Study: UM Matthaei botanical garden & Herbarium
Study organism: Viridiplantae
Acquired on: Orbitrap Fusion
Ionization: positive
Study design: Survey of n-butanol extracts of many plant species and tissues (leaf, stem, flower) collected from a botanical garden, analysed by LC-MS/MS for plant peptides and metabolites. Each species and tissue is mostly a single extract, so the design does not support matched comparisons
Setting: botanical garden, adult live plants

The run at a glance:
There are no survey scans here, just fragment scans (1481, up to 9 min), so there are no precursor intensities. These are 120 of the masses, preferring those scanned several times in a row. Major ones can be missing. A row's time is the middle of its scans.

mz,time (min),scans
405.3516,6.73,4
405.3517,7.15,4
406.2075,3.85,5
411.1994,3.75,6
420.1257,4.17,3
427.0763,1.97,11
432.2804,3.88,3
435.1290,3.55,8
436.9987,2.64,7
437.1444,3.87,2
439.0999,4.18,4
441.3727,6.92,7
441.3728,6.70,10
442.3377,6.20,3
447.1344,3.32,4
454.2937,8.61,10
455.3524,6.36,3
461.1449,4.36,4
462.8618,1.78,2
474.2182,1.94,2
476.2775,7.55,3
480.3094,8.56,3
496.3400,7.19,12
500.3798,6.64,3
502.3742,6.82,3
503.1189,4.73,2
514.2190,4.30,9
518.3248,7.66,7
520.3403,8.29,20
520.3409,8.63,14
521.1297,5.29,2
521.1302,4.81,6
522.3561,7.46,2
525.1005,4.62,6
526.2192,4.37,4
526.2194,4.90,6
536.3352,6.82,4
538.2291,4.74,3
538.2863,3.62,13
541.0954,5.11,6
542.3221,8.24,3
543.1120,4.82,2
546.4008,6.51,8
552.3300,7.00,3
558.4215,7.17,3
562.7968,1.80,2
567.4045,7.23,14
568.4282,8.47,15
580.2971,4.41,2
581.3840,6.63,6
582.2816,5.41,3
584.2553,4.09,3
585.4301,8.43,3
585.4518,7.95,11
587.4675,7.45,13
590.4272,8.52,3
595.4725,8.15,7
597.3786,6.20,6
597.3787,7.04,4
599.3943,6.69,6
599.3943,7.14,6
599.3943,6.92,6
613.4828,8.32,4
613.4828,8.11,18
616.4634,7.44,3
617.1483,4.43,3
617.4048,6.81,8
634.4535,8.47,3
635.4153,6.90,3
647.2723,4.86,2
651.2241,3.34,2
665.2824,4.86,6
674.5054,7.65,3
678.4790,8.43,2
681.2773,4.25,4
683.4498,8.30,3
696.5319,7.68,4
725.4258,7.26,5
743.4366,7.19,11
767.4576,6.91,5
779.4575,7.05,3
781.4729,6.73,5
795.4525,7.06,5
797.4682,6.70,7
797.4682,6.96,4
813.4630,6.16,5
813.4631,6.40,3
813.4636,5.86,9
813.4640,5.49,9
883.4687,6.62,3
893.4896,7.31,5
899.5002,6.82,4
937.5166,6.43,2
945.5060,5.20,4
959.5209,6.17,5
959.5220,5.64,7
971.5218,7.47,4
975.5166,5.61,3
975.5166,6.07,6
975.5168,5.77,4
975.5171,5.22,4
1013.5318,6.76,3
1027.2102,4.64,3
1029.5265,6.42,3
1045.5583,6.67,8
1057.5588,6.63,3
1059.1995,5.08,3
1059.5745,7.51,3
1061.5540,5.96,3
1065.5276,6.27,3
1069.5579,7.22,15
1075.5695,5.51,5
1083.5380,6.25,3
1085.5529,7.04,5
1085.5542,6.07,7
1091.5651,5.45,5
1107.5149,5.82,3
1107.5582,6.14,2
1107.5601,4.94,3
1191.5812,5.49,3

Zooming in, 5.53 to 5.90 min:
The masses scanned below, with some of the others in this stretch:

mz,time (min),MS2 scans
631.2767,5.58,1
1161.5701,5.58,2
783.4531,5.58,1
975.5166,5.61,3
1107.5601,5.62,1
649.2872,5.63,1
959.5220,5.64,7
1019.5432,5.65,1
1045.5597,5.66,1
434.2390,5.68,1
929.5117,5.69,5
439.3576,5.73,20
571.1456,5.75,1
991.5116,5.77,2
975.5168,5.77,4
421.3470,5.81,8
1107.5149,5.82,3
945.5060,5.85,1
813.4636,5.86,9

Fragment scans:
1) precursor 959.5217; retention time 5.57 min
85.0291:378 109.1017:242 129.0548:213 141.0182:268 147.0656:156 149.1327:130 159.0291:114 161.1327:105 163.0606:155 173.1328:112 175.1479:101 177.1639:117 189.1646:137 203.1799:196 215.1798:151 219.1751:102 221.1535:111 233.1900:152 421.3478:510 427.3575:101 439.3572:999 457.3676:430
Likely formula C48H78O19 ([M+H]+, ion C48H79O19+).
Chance of each structure for C48H78O19 [M+H]+:
  CC1OC(OC2C(OC3C(OC4CCC5(C)C(CCC6(C)C5CC=C5C7CC(C)(CO)CC(O)C7(C)CCC56C)C4(C)CO)OC(C(=O)O)C(O)C3O)OC(CO)C(O)C2O)C(O)C(O)C1O (0.20)
  soyasaponin A3, CC1OC(OC2C(OC3C(OC4CCC5(C)C(CCC6(C)C5CC=C5C7CC(C)(C)C(O)C(O)C7(C)CCC56C)C4(C)CO)OC(C(=O)O)C(O)C3O)OC(CO)C(O)C2O)C(O)C(O)C1O (0.10)
  not listed (0.70)
Annotated peaks:
  85.0291 = C4H5O2+
  109.1017 = C8H13+
  129.0548 = C6H9O3+
  141.0182 = C6H5O4+
  147.0656 = C6H11O4+
  159.0291 = C6H7O5+
  161.1327 = C12H17+
  163.0606 = C6H11O5+
  173.1328 = C13H17+
  175.1479 = C13H19+
  177.1639 = C13H21+
  189.1646 = C14H21+
  203.1799 = C15H23+
  215.1798 = C16H23+
  219.1751 = C15H23O+
  221.1535 = C14H21O2+
  233.1900 = C16H25O+
  421.3478 = C30H45O+
  427.3575 = C29H47O2+
  439.3572 = C30H47O2+
  457.3676 = C30H49O3+

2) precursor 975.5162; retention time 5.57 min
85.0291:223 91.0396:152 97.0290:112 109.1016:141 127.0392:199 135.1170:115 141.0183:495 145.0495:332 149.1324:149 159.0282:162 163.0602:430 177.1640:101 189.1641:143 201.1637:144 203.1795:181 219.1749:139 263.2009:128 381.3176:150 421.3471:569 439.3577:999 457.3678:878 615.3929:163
Likely formula C48H78O20 ([M+H]+, ion C48H79O20+).
Annotated peaks:
  85.0291 = C4H5O2+
  91.0396 = C3H7O3+
  97.0290 = C5H5O2+
  109.1016 = C8H13+
  127.0392 = C6H7O3+
  141.0183 = C6H5O4+
  145.0495 = C6H9O4+
  163.0602 = C6H11O5+
  177.1640 = C13H21+
  189.1641 = C14H21+
  203.1795 = C15H23+
  219.1749 = C15H23O+
  263.2009 = C17H27O2+
  381.3176 = C27H41O+
  421.3471 = C30H45O+
  439.3577 = C30H47O2+
  457.3678 = C30H49O3+
  615.3929 = C36H55O8+

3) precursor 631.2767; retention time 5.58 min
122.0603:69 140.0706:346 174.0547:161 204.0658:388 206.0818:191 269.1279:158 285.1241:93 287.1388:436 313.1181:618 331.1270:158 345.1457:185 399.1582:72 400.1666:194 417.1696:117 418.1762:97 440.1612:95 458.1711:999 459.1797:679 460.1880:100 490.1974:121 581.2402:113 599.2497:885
Tentatively C=CC1=C(C)C(=Cc2[nH]c(C3c4[nH]c(CC5NC(=O)C(C)=C5CCO)c(C)c4C(=O)C3C(=O)OC)c(CCC(=O)O)c2C)NC1=O or a related isomer (C34H38N4O8, [M+H]+).
Chance of each structure for C34H38N4O8 [M+H]+:
  C=CC1=C(C)C(=Cc2[nH]c(C3c4[nH]c(CC5NC(=O)C(C)=C5CCO)c(C)c4C(=O)C3C(=O)OC)c(CCC(=O)O)c2C)NC1=O (0.39)
  C=CC1=C(C)C(c2[nH]c(C3c4[nH]c(Cc5[nH]c(C=O)c(C)c5CCO)c(C)c4C(=O)C3C(=O)OC)c(CCC(=O)O)c2C)NC1=O (0.04)
  not listed (0.57)
Annotated peaks:
  122.0603 = C7H8NO+
  140.0706 = C7H10NO2+
  174.0547 = C10H8NO2+
  204.0658 = C11H10NO3+
  206.0818 = C11H12NO3+
  269.1279 = C13H19NO5+•
  285.1241 = C16H17N2O3+
  287.1388 = C16H19N2O3+
  313.1181 = C17H17N2O4+
  345.1457 = C18H21N2O5+
  400.1666 = C24H22N3O3+
  418.1762 = C24H24N3O4+
  440.1612 = C26H22N3O4+
  458.1711 = C26H24N3O5+
  460.1880 = C26H26N3O5+
  490.1974 = C27H28N3O6+
  581.2402 = C33H33N4O6+
  599.2497 = C33H35N4O7+ (CH4O lost)

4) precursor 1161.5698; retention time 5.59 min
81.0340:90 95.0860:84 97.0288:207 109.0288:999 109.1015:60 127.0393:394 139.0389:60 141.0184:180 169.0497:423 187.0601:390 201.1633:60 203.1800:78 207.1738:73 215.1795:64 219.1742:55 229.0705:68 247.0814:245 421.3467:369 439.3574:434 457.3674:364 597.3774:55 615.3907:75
Likely formula C56H88O25 ([M+H]+, ion C56H89O25+). Likely class: Organooxygen compounds.
Annotated peaks:
  81.0340 = C5H5O+
  95.0860 = C7H11+
  97.0288 = C5H5O2+
  109.0288 = C6H5O2+
  109.1015 = C8H13+
  127.0393 = C6H7O3+
  139.0389 = C7H7O3+
  141.0184 = C6H5O4+
  169.0497 = C8H9O4+
  187.0601 = C8H11O5+
  203.1800 = C15H23+
  215.1795 = C16H23+
  219.1742 = C15H23O+
  229.0705 = C10H13O6+
  247.0814 = C10H15O7+
  421.3467 = C30H45O+
  439.3574 = C30H47O2+
  457.3674 = C30H49O3+

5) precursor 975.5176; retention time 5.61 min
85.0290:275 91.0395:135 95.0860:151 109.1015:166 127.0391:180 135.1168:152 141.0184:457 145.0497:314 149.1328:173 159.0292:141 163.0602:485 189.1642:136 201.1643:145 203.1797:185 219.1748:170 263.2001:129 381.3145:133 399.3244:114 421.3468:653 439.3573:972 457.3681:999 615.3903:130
Likely formula C48H78O20 ([M+H]+, ion C48H79O20+).
Annotated peaks:
  85.0290 = C4H5O2+
  91.0395 = C3H7O3+
  95.0860 = C7H11+
  109.1015 = C8H13+
  127.0391 = C6H7O3+
  141.0184 = C6H5O4+
  145.0497 = C6H9O4+
  159.0292 = C6H7O5+
  163.0602 = C6H11O5+
  189.1642 = C14H21+
  203.1797 = C15H23+
  219.1748 = C15H23O+
  421.3468 = C30H45O+
  439.3573 = C30H47O2+
  457.3681 = C30H49O3+
  615.3903 = C36H55O8+

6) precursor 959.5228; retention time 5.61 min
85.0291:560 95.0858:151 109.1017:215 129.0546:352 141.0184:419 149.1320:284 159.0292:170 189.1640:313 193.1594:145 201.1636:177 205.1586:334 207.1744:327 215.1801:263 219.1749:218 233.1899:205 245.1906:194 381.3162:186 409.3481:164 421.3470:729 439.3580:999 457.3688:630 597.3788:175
Likely formula C48H78O19 ([M+H]+, ion C48H79O19+).
Chance of each structure for C48H78O19 [M+H]+:
  CC1OC(OC2C(OC3C(OC4CCC5(C)C(CCC6(C)C5CC=C5C7CC(C)(CO)CC(O)C7(C)CCC56C)C4(C)CO)OC(C(=O)O)C(O)C3O)OC(CO)C(O)C2O)C(O)C(O)C1O (0.20)
  soyasaponin A3, CC1OC(OC2C(OC3C(OC4CCC5(C)C(CCC6(C)C5CC=C5C7CC(C)(C)C(O)C(O)C7(C)CCC56C)C4(C)CO)OC(C(=O)O)C(O)C3O)OC(CO)C(O)C2O)C(O)C(O)C1O (0.10)
  not listed (0.70)
Annotated peaks:
  85.0291 = C4H5O2+
  95.0858 = C7H11+
  109.1017 = C8H13+
  129.0546 = C6H9O3+
  141.0184 = C6H5O4+
  159.0292 = C6H7O5+
  189.1640 = C14H21+
  193.1594 = C13H21O+
  205.1586 = C14H21O+
  207.1744 = C14H23O+
  215.1801 = C16H23+
  219.1749 = C15H23O+
  233.1899 = C16H25O+
  245.1906 = C17H25O+
  381.3162 = C27H41O+
  409.3481 = C29H45O+
  421.3470 = C30H45O+
  439.3580 = C30H47O2+
  457.3688 = C30H49O3+
  597.3788 = C36H53O7+

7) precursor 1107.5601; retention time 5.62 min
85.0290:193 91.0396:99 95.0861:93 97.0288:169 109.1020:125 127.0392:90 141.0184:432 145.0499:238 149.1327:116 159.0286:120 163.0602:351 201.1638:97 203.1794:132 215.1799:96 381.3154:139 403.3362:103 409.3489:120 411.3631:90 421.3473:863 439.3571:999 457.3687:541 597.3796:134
Likely formula C53H86O24 ([M+H]+, ion C53H87O24+).
Chance of each structure for C53H86O24 [M+H]+:
  Soyasaponin A2, CC1(C)CC2C3=CCC4C5(C)CCC(OC6OC(C(=O)O)C(O)C(O)C6OC6OC(CO)C(O)C(O)C6O)C(C)(CO)C5CCC4(C)C3(C)CCC2(C)C(OC2OCC(O)C(OC3OC(CO)C(O)C(O)C3O)C2O)C1O (0.24)
  CC1(C)CC2C3=CCC4C5(C)CCC(OC6OC(C(=O)O)C(O)C(O)C6OC6OC(CO)C(O)C(O)C6OC6OC(CO)C(O)C(O)C6O)C(C)(CO)C5CCC4(C)C3(C)CCC2(C)C(OC2OCC(O)C(O)C2O)C1O (0.10)
  CC1(C)CC2C3=CCC4C5(C)CCC(OC6OC(C(=O)O)C(O)C(O)C6OC6OC(CO)C(O)C(O)C6O)C(C)(CO)C5CCC4(C)C3(C)CCC2(C)C(OC2OCC(O)C(O)C2OC2OC(CO)C(O)C(O)C2O)C1O (0.09)
  not listed (0.57)
Annotated peaks:
  85.0290 = C4H5O2+
  91.0396 = C3H7O3+
  95.0861 = C7H11+
  97.0288 = C5H5O2+
  109.1020 = C8H13+
  127.0392 = C6H7O3+
  141.0184 = C6H5O4+
  145.0499 = C6H9O4+
  159.0286 = C6H7O5+
  163.0602 = C6H11O5+
  203.1794 = C15H23+
  215.1799 = C16H23+
  381.3154 = C27H41O+
  403.3362 = C30H43+
  409.3489 = C29H45O+
  411.3631 = C29H47O+
  421.3473 = C30H45O+
  439.3571 = C30H47O2+
  457.3687 = C30H49O3+

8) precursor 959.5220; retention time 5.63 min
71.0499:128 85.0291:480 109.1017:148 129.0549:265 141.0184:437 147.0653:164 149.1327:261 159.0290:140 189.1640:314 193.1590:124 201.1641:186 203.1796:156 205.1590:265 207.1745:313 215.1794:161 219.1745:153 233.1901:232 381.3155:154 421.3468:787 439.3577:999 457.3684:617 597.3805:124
Likely formula C48H78O19 ([M+H]+, ion C48H79O19+).
Chance of each structure for C48H78O19 [M+H]+:
  CC1OC(OC2C(OC3C(OC4CCC5(C)C(CCC6(C)C5CC=C5C7CC(C)(CO)CC(O)C7(C)CCC56C)C4(C)CO)OC(C(=O)O)C(O)C3O)OC(CO)C(O)C2O)C(O)C(O)C1O (0.20)
  soyasaponin A3, CC1OC(OC2C(OC3C(OC4CCC5(C)C(CCC6(C)C5CC=C5C7CC(C)(C)C(O)C(O)C7(C)CCC56C)C4(C)CO)OC(C(=O)O)C(O)C3O)OC(CO)C(O)C2O)C(O)C(O)C1O (0.10)
  not listed (0.70)
Annotated peaks:
  71.0499 = C4H7O+
  85.0291 = C4H5O2+
  109.1017 = C8H13+
  129.0549 = C6H9O3+
  141.0184 = C6H5O4+
  147.0653 = C6H11O4+
  159.0290 = C6H7O5+
  189.1640 = C14H21+
  193.1590 = C13H21O+
  203.1796 = C15H23+
  205.1590 = C14H21O+
  207.1745 = C14H23O+
  215.1794 = C16H23+
  219.1745 = C15H23O+
  233.1901 = C16H25O+
  381.3155 = C27H41O+
  421.3468 = C30H45O+
  439.3577 = C30H47O2+
  457.3684 = C30H49O3+
  597.3805 = C36H53O7+

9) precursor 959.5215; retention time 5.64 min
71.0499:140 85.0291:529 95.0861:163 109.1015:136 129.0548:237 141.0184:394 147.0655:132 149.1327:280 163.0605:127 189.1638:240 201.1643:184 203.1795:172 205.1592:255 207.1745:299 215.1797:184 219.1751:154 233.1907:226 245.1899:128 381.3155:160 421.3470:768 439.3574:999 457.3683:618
Likely formula C48H78O19 ([M+H]+, ion C48H79O19+).
Chance of each structure for C48H78O19 [M+H]+:
  CC1OC(OC2C(OC3C(OC4CCC5(C)C(CCC6(C)C5CC=C5C7CC(C)(CO)CC(O)C7(C)CCC56C)C4(C)CO)OC(C(=O)O)C(O)C3O)OC(CO)C(O)C2O)C(O)C(O)C1O (0.20)
  soyasaponin A3, CC1OC(OC2C(OC3C(OC4CCC5(C)C(CCC6(C)C5CC=C5C7CC(C)(C)C(O)C(O)C7(C)CCC56C)C4(C)CO)OC(C(=O)O)C(O)C3O)OC(CO)C(O)C2O)C(O)C(O)C1O (0.10)
  not listed (0.70)
Annotated peaks:
  71.0499 = C4H7O+
  85.0291 = C4H5O2+
  95.0861 = C7H11+
  109.1015 = C8H13+
  129.0548 = C6H9O3+
  141.0184 = C6H5O4+
  147.0655 = C6H11O4+
  163.0605 = C6H11O5+
  189.1638 = C14H21+
  203.1795 = C15H23+
  205.1592 = C14H21O+
  207.1745 = C14H23O+
  215.1797 = C16H23+
  219.1751 = C15H23O+
  233.1907 = C16H25O+
  245.1899 = C17H25O+
  381.3155 = C27H41O+
  421.3470 = C30H45O+
  439.3574 = C30H47O2+
  457.3683 = C30H49O3+

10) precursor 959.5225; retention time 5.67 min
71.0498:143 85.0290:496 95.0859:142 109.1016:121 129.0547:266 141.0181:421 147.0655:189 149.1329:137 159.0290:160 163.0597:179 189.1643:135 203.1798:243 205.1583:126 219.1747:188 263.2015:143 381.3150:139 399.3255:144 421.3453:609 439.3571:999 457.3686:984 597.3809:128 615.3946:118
Likely formula C48H78O19 ([M+H]+, ion C48H79O19+).
Chance of each structure for C48H78O19 [M+H]+:
  CC1OC(OC2C(OC3C(OC4CCC5(C)C(CCC6(C)C5CC=C5C7CC(C)(CO)CC(O)C7(C)CCC56C)C4(C)CO)OC(C(=O)O)C(O)C3O)OC(CO)C(O)C2O)C(O)C(O)C1O (0.20)
  soyasaponin A3, CC1OC(OC2C(OC3C(OC4CCC5(C)C(CCC6(C)C5CC=C5C7CC(C)(C)C(O)C(O)C7(C)CCC56C)C4(C)CO)OC(C(=O)O)C(O)C3O)OC(CO)C(O)C2O)C(O)C(O)C1O (0.10)
  not listed (0.70)
Annotated peaks:
  71.0498 = C4H7O+
  85.0290 = C4H5O2+
  95.0859 = C7H11+
  109.1016 = C8H13+
  129.0547 = C6H9O3+
  141.0181 = C6H5O4+
  147.0655 = C6H11O4+
  159.0290 = C6H7O5+
  163.0597 = C6H11O5+
  189.1643 = C14H21+
  203.1798 = C15H23+
  219.1747 = C15H23O+
  263.2015 = C17H27O2+
  381.3150 = C27H41O+
  399.3255 = C27H43O2+
  439.3571 = C30H47O2+
  457.3686 = C30H49O3+
  597.3809 = C36H53O7+
  615.3946 = C29H59O13+

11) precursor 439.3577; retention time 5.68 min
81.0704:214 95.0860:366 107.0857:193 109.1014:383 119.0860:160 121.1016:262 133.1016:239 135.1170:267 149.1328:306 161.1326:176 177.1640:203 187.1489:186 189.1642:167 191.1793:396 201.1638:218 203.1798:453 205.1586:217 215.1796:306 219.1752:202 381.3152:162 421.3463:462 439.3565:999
Composition C30H47O2+; not identified further. Likely class: Prenol lipids. Possibly formed in the source.
Annotated peaks:
  81.0704 = C6H9+
  95.0860 = C7H11+
  107.0857 = C8H11+
  109.1014 = C8H13+
  119.0860 = C9H11+
  121.1016 = C9H13+
  133.1016 = C10H13+
  161.1326 = C12H17+
  177.1640 = C13H21+
  187.1489 = C14H19+
  189.1642 = C14H21+
  191.1793 = C14H23+
  203.1798 = C15H23+
  205.1586 = C14H21O+
  215.1796 = C16H23+
  219.1752 = C15H23O+
  381.3152 = C27H41O+ (C3H6O lost)
  421.3463 = C30H45O+ (H2O lost)
  439.3565 = C30H47O2+ precursor

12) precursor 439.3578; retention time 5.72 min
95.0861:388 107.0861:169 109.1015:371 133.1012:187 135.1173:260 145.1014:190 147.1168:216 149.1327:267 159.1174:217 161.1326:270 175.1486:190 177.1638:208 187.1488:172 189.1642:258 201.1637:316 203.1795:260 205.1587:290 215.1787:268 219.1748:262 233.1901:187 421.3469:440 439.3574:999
Composition C30H47O2+; not identified further. Possibly formed in the source.
Annotated peaks:
  95.0861 = C7H11+
  107.0861 = C8H11+
  109.1015 = C8H13+
  133.1012 = C10H13+
  145.1014 = C11H13+
  147.1168 = C11H15+
  159.1174 = C12H15+
  161.1326 = C12H17+
  175.1486 = C13H19+
  177.1638 = C13H21+
  187.1488 = C14H19+
  189.1642 = C14H21+
  203.1795 = C15H23+
  205.1587 = C14H21O+
  219.1748 = C15H23O+
  233.1901 = C16H25O+
  421.3469 = C30H45O+ (H2O lost)
  439.3574 = C30H47O2+ precursor

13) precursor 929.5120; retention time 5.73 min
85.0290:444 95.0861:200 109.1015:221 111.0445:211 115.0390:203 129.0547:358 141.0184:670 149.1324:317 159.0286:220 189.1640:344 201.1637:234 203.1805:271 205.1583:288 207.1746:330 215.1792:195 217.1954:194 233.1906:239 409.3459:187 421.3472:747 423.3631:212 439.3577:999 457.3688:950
Likely formula C47H76O18 ([M+H]+, ion C47H77O18+). Likely class: Prenol lipids.
Chance of each structure for C47H76O18 [M+H]+:
  CC1OC(OC2C(OC3C(OC4CCC5(C)C(CCC6(C)C5CC=C5C7CC(C)(CO)CC(O)C7(C)CCC56C)C4(C)CO)OC(C(=O)O)C(O)C3O)OCC(O)C2O)C(O)C(O)C1O (0.28)
  CC1OC(OC2C(OC3C(OC4CCC5(C)C(CCC6(C)C5CC=C5C7CC(C)(C)C(O)C(O)C7(C)CCC56C)C4(C)CO)OC(C(=O)O)C(O)C3O)OCC(O)C2O)C(O)C(O)C1O (0.03)
  not listed (0.69)
Annotated peaks:
  85.0290 = C4H5O2+
  95.0861 = C7H11+
  109.1015 = C8H13+
  111.0445 = C6H7O2+
  115.0390 = C5H7O3+
  129.0547 = C6H9O3+
  141.0184 = C6H5O4+
  159.0286 = C6H7O5+
  189.1640 = C14H21+
  203.1805 = C15H23+
  207.1746 = C14H23O+
  215.1792 = C16H23+
  217.1954 = C16H25+
  233.1906 = C16H25O+
  409.3459 = C29H45O+
  421.3472 = C30H45O+
  423.3631 = C30H47O+
  439.3577 = C30H47O2+
  457.3688 = C30H49O3+

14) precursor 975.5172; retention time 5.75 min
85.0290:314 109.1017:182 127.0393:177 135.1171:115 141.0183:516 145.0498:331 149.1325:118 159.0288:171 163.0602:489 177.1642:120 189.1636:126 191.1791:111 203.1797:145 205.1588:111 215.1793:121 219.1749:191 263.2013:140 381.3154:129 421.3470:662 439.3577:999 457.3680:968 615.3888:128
Likely formula C48H78O20 ([M+H]+, ion C48H79O20+).
Annotated peaks:
  85.0290 = C4H5O2+
  109.1017 = C8H13+
  127.0393 = C6H7O3+
  141.0183 = C6H5O4+
  145.0498 = C6H9O4+
  159.0288 = C6H7O5+
  163.0602 = C6H11O5+
  177.1642 = C13H21+
  189.1636 = C14H21+
  191.1791 = C14H23+
  203.1797 = C15H23+
  205.1588 = C14H21O+
  215.1793 = C16H23+
  219.1749 = C15H23O+
  263.2013 = C17H27O2+
  381.3154 = C27H41O+
  421.3470 = C30H45O+
  439.3577 = C30H47O2+
  457.3680 = C30H49O3+
  615.3888 = C36H55O8+

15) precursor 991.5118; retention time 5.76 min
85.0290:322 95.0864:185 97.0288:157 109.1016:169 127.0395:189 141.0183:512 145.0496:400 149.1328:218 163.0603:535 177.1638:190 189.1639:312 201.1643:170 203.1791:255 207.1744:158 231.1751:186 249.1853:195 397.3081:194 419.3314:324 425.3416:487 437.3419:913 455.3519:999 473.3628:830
Likely formula C48H78O21 ([M+H]+, ion C48H79O21+).
Annotated peaks:
  85.0290 = C4H5O2+
  95.0864 = C7H11+
  97.0288 = C5H5O2+
  109.1016 = C8H13+
  127.0395 = C6H7O3+
  141.0183 = C6H5O4+
  145.0496 = C6H9O4+
  163.0603 = C6H11O5+
  177.1638 = C13H21+
  189.1639 = C14H21+
  203.1791 = C15H23+
  207.1744 = C14H23O+
  231.1751 = C16H23O+
  249.1853 = C16H25O2+
  419.3314 = C30H43O+
  425.3416 = C29H45O2+
  437.3419 = C30H45O2+
  455.3519 = C30H47O3+
  473.3628 = C30H49O4+

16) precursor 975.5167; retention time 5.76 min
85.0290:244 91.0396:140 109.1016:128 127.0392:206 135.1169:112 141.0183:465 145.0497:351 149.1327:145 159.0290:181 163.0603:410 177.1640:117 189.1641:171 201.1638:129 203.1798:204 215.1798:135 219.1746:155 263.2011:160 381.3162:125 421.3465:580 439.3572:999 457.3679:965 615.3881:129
Likely formula C48H78O20 ([M+H]+, ion C48H79O20+).
Annotated peaks:
  85.0290 = C4H5O2+
  91.0396 = C3H7O3+
  109.1016 = C8H13+
  127.0392 = C6H7O3+
  141.0183 = C6H5O4+
  145.0497 = C6H9O4+
  159.0290 = C6H7O5+
  163.0603 = C6H11O5+
  177.1640 = C13H21+
  189.1641 = C14H21+
  203.1798 = C15H23+
  215.1798 = C16H23+
  219.1746 = C15H23O+
  263.2011 = C17H27O2+
  381.3162 = C27H41O+
  421.3465 = C30H45O+
  439.3572 = C30H47O2+
  457.3679 = C30H49O3+
  615.3881 = C36H55O8+

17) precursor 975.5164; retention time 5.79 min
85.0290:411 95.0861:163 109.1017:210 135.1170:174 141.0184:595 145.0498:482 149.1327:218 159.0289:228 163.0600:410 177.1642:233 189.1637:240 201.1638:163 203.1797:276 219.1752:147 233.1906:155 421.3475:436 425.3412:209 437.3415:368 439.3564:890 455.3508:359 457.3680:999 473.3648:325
Composition C48H79O20+; not identified further.
Annotated peaks:
  85.0290 = C4H5O2+
  95.0861 = C7H11+
  109.1017 = C8H13+
  141.0184 = C6H5O4+
  145.0498 = C6H9O4+
  159.0289 = C6H7O5+
  163.0600 = C6H11O5+
  177.1642 = C13H21+
  189.1637 = C14H21+
  203.1797 = C15H23+
  219.1752 = C15H23O+
  233.1906 = C16H25O+
  421.3475 = C30H45O+
  425.3412 = C29H45O2+
  437.3415 = C30H45O2+
  439.3564 = C30H47O2+
  457.3680 = C30H49O3+
  473.3648 = C30H49O4+

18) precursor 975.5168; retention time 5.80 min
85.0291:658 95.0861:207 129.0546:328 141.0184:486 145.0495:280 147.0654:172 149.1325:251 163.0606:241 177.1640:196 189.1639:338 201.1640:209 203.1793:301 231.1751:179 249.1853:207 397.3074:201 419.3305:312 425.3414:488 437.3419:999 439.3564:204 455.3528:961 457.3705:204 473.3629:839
Tentatively CC1OC(OC2C(OC3C(OC4CCC5(C)C(CCC6(C)C5CC=C5C7CC(C)(CO)C(O)C(O)C7(C)CCC56C)C4(C)CO)OC(C(=O)O)C(O)C3O)OC(CO)C(O)C2O)C(O)C(O)C1O or a related isomer (C48H78O20, [M+H]+).
Annotated peaks:
  85.0291 = C4H5O2+
  95.0861 = C7H11+
  129.0546 = C6H9O3+
  141.0184 = C6H5O4+
  145.0495 = C6H9O4+
  147.0654 = C6H11O4+
  163.0606 = C6H11O5+
  177.1640 = C13H21+
  189.1639 = C14H21+
  203.1793 = C15H23+
  231.1751 = C16H23O+
  249.1853 = C16H25O2+
  419.3305 = C30H43O+
  425.3414 = C29H45O2+
  437.3419 = C30H45O2+
  439.3564 = C30H47O2+
  455.3528 = C30H47O3+
  457.3705 = C30H49O3+
  473.3629 = C30H49O4+

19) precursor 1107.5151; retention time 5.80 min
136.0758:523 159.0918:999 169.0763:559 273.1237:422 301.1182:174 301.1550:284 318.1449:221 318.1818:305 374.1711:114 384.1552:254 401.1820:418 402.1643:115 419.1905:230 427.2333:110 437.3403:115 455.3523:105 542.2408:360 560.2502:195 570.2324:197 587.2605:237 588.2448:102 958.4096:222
Tentative composition C50H84NaO25+. Another ion of the same compound would help confirm this. Some main peaks are unassigned, so the spectrum may be mixed.

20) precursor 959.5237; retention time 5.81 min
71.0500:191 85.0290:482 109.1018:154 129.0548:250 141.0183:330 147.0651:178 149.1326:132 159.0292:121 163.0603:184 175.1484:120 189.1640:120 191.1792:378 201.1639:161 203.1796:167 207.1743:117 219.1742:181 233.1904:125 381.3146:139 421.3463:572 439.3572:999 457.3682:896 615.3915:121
Likely formula C48H78O19 ([M+H]+, ion C48H79O19+).
Chance of each structure for C48H78O19 [M+H]+:
  CC1OC(OC2C(OC3C(OC4CCC5(C)C(CCC6(C)C5CC=C5C7CC(C)(CO)CC(O)C7(C)CCC56C)C4(C)CO)OC(C(=O)O)C(O)C3O)OC(CO)C(O)C2O)C(O)C(O)C1O (0.20)
  soyasaponin A3, CC1OC(OC2C(OC3C(OC4CCC5(C)C(CCC6(C)C5CC=C5C7CC(C)(C)C(O)C(O)C7(C)CCC56C)C4(C)CO)OC(C(=O)O)C(O)C3O)OC(CO)C(O)C2O)C(O)C(O)C1O (0.10)
  not listed (0.70)
Annotated peaks:
  71.0500 = C4H7O+
  85.0290 = C4H5O2+
  109.1018 = C8H13+
  129.0548 = C6H9O3+
  141.0183 = C6H5O4+
  147.0651 = C6H11O4+
  159.0292 = C6H7O5+
  163.0603 = C6H11O5+
  175.1484 = C13H19+
  189.1640 = C14H21+
  191.1792 = C14H23+
  203.1796 = C15H23+
  207.1743 = C14H23O+
  219.1742 = C15H23O+
  233.1904 = C16H25O+
  381.3146 = C27H41O+
  421.3463 = C30H45O+
  439.3572 = C30H47O2+
  457.3682 = C30H49O3+
  615.3915 = C36H55O8+

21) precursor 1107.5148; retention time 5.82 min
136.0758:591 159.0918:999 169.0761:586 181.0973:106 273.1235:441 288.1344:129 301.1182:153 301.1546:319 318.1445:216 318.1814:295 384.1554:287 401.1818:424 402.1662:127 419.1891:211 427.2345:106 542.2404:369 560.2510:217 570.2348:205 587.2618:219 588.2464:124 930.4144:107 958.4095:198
Fragments with one fitting formula: 159.0918 C10H11N2+.

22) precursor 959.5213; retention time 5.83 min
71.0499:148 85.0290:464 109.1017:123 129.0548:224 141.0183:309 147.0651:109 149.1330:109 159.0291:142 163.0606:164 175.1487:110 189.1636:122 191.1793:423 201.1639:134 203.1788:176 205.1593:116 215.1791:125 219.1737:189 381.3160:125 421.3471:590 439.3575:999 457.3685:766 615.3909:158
Likely formula C48H78O19 ([M+H]+, ion C48H79O19+).
Chance of each structure for C48H78O19 [M+H]+:
  CC1OC(OC2C(OC3C(OC4CCC5(C)C(CCC6(C)C5CC=C5C7CC(C)(CO)CC(O)C7(C)CCC56C)C4(C)CO)OC(C(=O)O)C(O)C3O)OC(CO)C(O)C2O)C(O)C(O)C1O (0.20)
  soyasaponin A3, CC1OC(OC2C(OC3C(OC4CCC5(C)C(CCC6(C)C5CC=C5C7CC(C)(C)C(O)C(O)C7(C)CCC56C)C4(C)CO)OC(C(=O)O)C(O)C3O)OC(CO)C(O)C2O)C(O)C(O)C1O (0.10)
  not listed (0.70)
Annotated peaks:
  71.0499 = C4H7O+
  85.0290 = C4H5O2+
  109.1017 = C8H13+
  129.0548 = C6H9O3+
  141.0183 = C6H5O4+
  147.0651 = C6H11O4+
  159.0291 = C6H7O5+
  163.0606 = C6H11O5+
  175.1487 = C13H19+
  189.1636 = C14H21+
  191.1793 = C14H23+
  205.1593 = C14H21O+
  215.1791 = C16H23+
  381.3160 = C27H41O+
  421.3471 = C30H45O+
  439.3575 = C30H47O2+
  457.3685 = C30H49O3+
  615.3909 = C36H55O8+

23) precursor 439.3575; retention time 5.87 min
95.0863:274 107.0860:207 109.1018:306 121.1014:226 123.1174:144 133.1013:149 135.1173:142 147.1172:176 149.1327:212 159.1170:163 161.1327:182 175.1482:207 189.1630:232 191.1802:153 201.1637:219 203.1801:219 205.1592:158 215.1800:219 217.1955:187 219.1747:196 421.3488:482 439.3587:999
Composition C30H47O2+; not identified further. Possibly formed in the source.
Annotated peaks:
  95.0863 = C7H11+
  107.0860 = C8H11+
  109.1018 = C8H13+
  121.1014 = C9H13+
  123.1174 = C9H15+
  133.1013 = C10H13+
  147.1172 = C11H15+
  159.1170 = C12H15+
  161.1327 = C12H17+
  175.1482 = C13H19+
  191.1802 = C14H23+
  203.1801 = C15H23+
  205.1592 = C14H21O+
  215.1800 = C16H23+
  217.1955 = C16H25+
  219.1747 = C15H23O+
  421.3488 = C30H45O+ (H2O lost)
  439.3587 = C30H47O2+ precursor

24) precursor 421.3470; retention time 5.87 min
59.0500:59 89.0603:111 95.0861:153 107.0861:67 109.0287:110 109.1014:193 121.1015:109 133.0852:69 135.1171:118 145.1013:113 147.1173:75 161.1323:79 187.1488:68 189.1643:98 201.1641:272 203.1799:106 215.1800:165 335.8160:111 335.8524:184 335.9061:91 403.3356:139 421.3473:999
Composition C30H45O+; not identified further. Possibly formed in the source.
Annotated peaks:
  59.0500 = C3H7O+
  95.0861 = C7H11+
  107.0861 = C8H11+
  109.1014 = C8H13+
  121.1015 = C9H13+
  145.1013 = C11H13+
  147.1173 = C11H15+
  161.1323 = C12H17+
  187.1488 = C14H19+
  189.1643 = C14H21+
  203.1799 = C15H23+
  215.1800 = C16H23+
  403.3356 = C30H43+ (H2O lost)
  421.3473 = C30H45O+ precursor

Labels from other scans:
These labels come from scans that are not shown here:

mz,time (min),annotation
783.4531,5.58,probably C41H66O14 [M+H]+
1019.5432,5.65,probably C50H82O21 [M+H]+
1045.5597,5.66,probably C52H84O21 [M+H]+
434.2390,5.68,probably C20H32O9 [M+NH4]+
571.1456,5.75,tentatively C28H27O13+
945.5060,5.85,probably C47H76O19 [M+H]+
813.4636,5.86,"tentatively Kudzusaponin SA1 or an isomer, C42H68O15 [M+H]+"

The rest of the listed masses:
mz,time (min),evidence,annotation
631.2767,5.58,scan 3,"tentatively C=CC1=C(C)C(=Cc2[nH]c(C3c4[nH]c(CC5NC(=O)C(C)=C5CCO)c(C)c4C(=O)C3C(=O)OC)c(CCC(=O)O)c2C)NC1=O or an isomer, C34H38N4O8 [M+H]+"
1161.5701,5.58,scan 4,probably C56H88O25 [M+H]+
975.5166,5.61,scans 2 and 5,probably C48H78O20 [M+H]+
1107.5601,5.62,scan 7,probably C53H86O24 [M+H]+
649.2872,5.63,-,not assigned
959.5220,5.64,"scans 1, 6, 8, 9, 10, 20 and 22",probably C48H78O19 [M+H]+
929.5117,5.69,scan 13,probably C47H76O18 [M+H]+
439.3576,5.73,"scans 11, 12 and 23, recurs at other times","C30H47O2+ (perhaps background, or a peak's tail)"
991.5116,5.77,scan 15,probably C48H78O21 [M+H]+
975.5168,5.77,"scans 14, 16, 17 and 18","tentatively CC1OC(OC2C(OC3C(OC4CCC5(C)C(CCC6(C)C5CC=C5C7CC(C)(CO)C(O)C(O)C7(C)CCC56C)C4(C)CO)OC(C(=O)O)C(O)C3O)OC(CO)C(O)C2O)C(O)C(O)C1O or an isomer, C48H78O20 [M+H]+"
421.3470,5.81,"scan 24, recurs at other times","C30H45O+ (perhaps background, or a peak's tail)"
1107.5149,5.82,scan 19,tentatively C50H84NaO25+ (the spectrum may be mixed)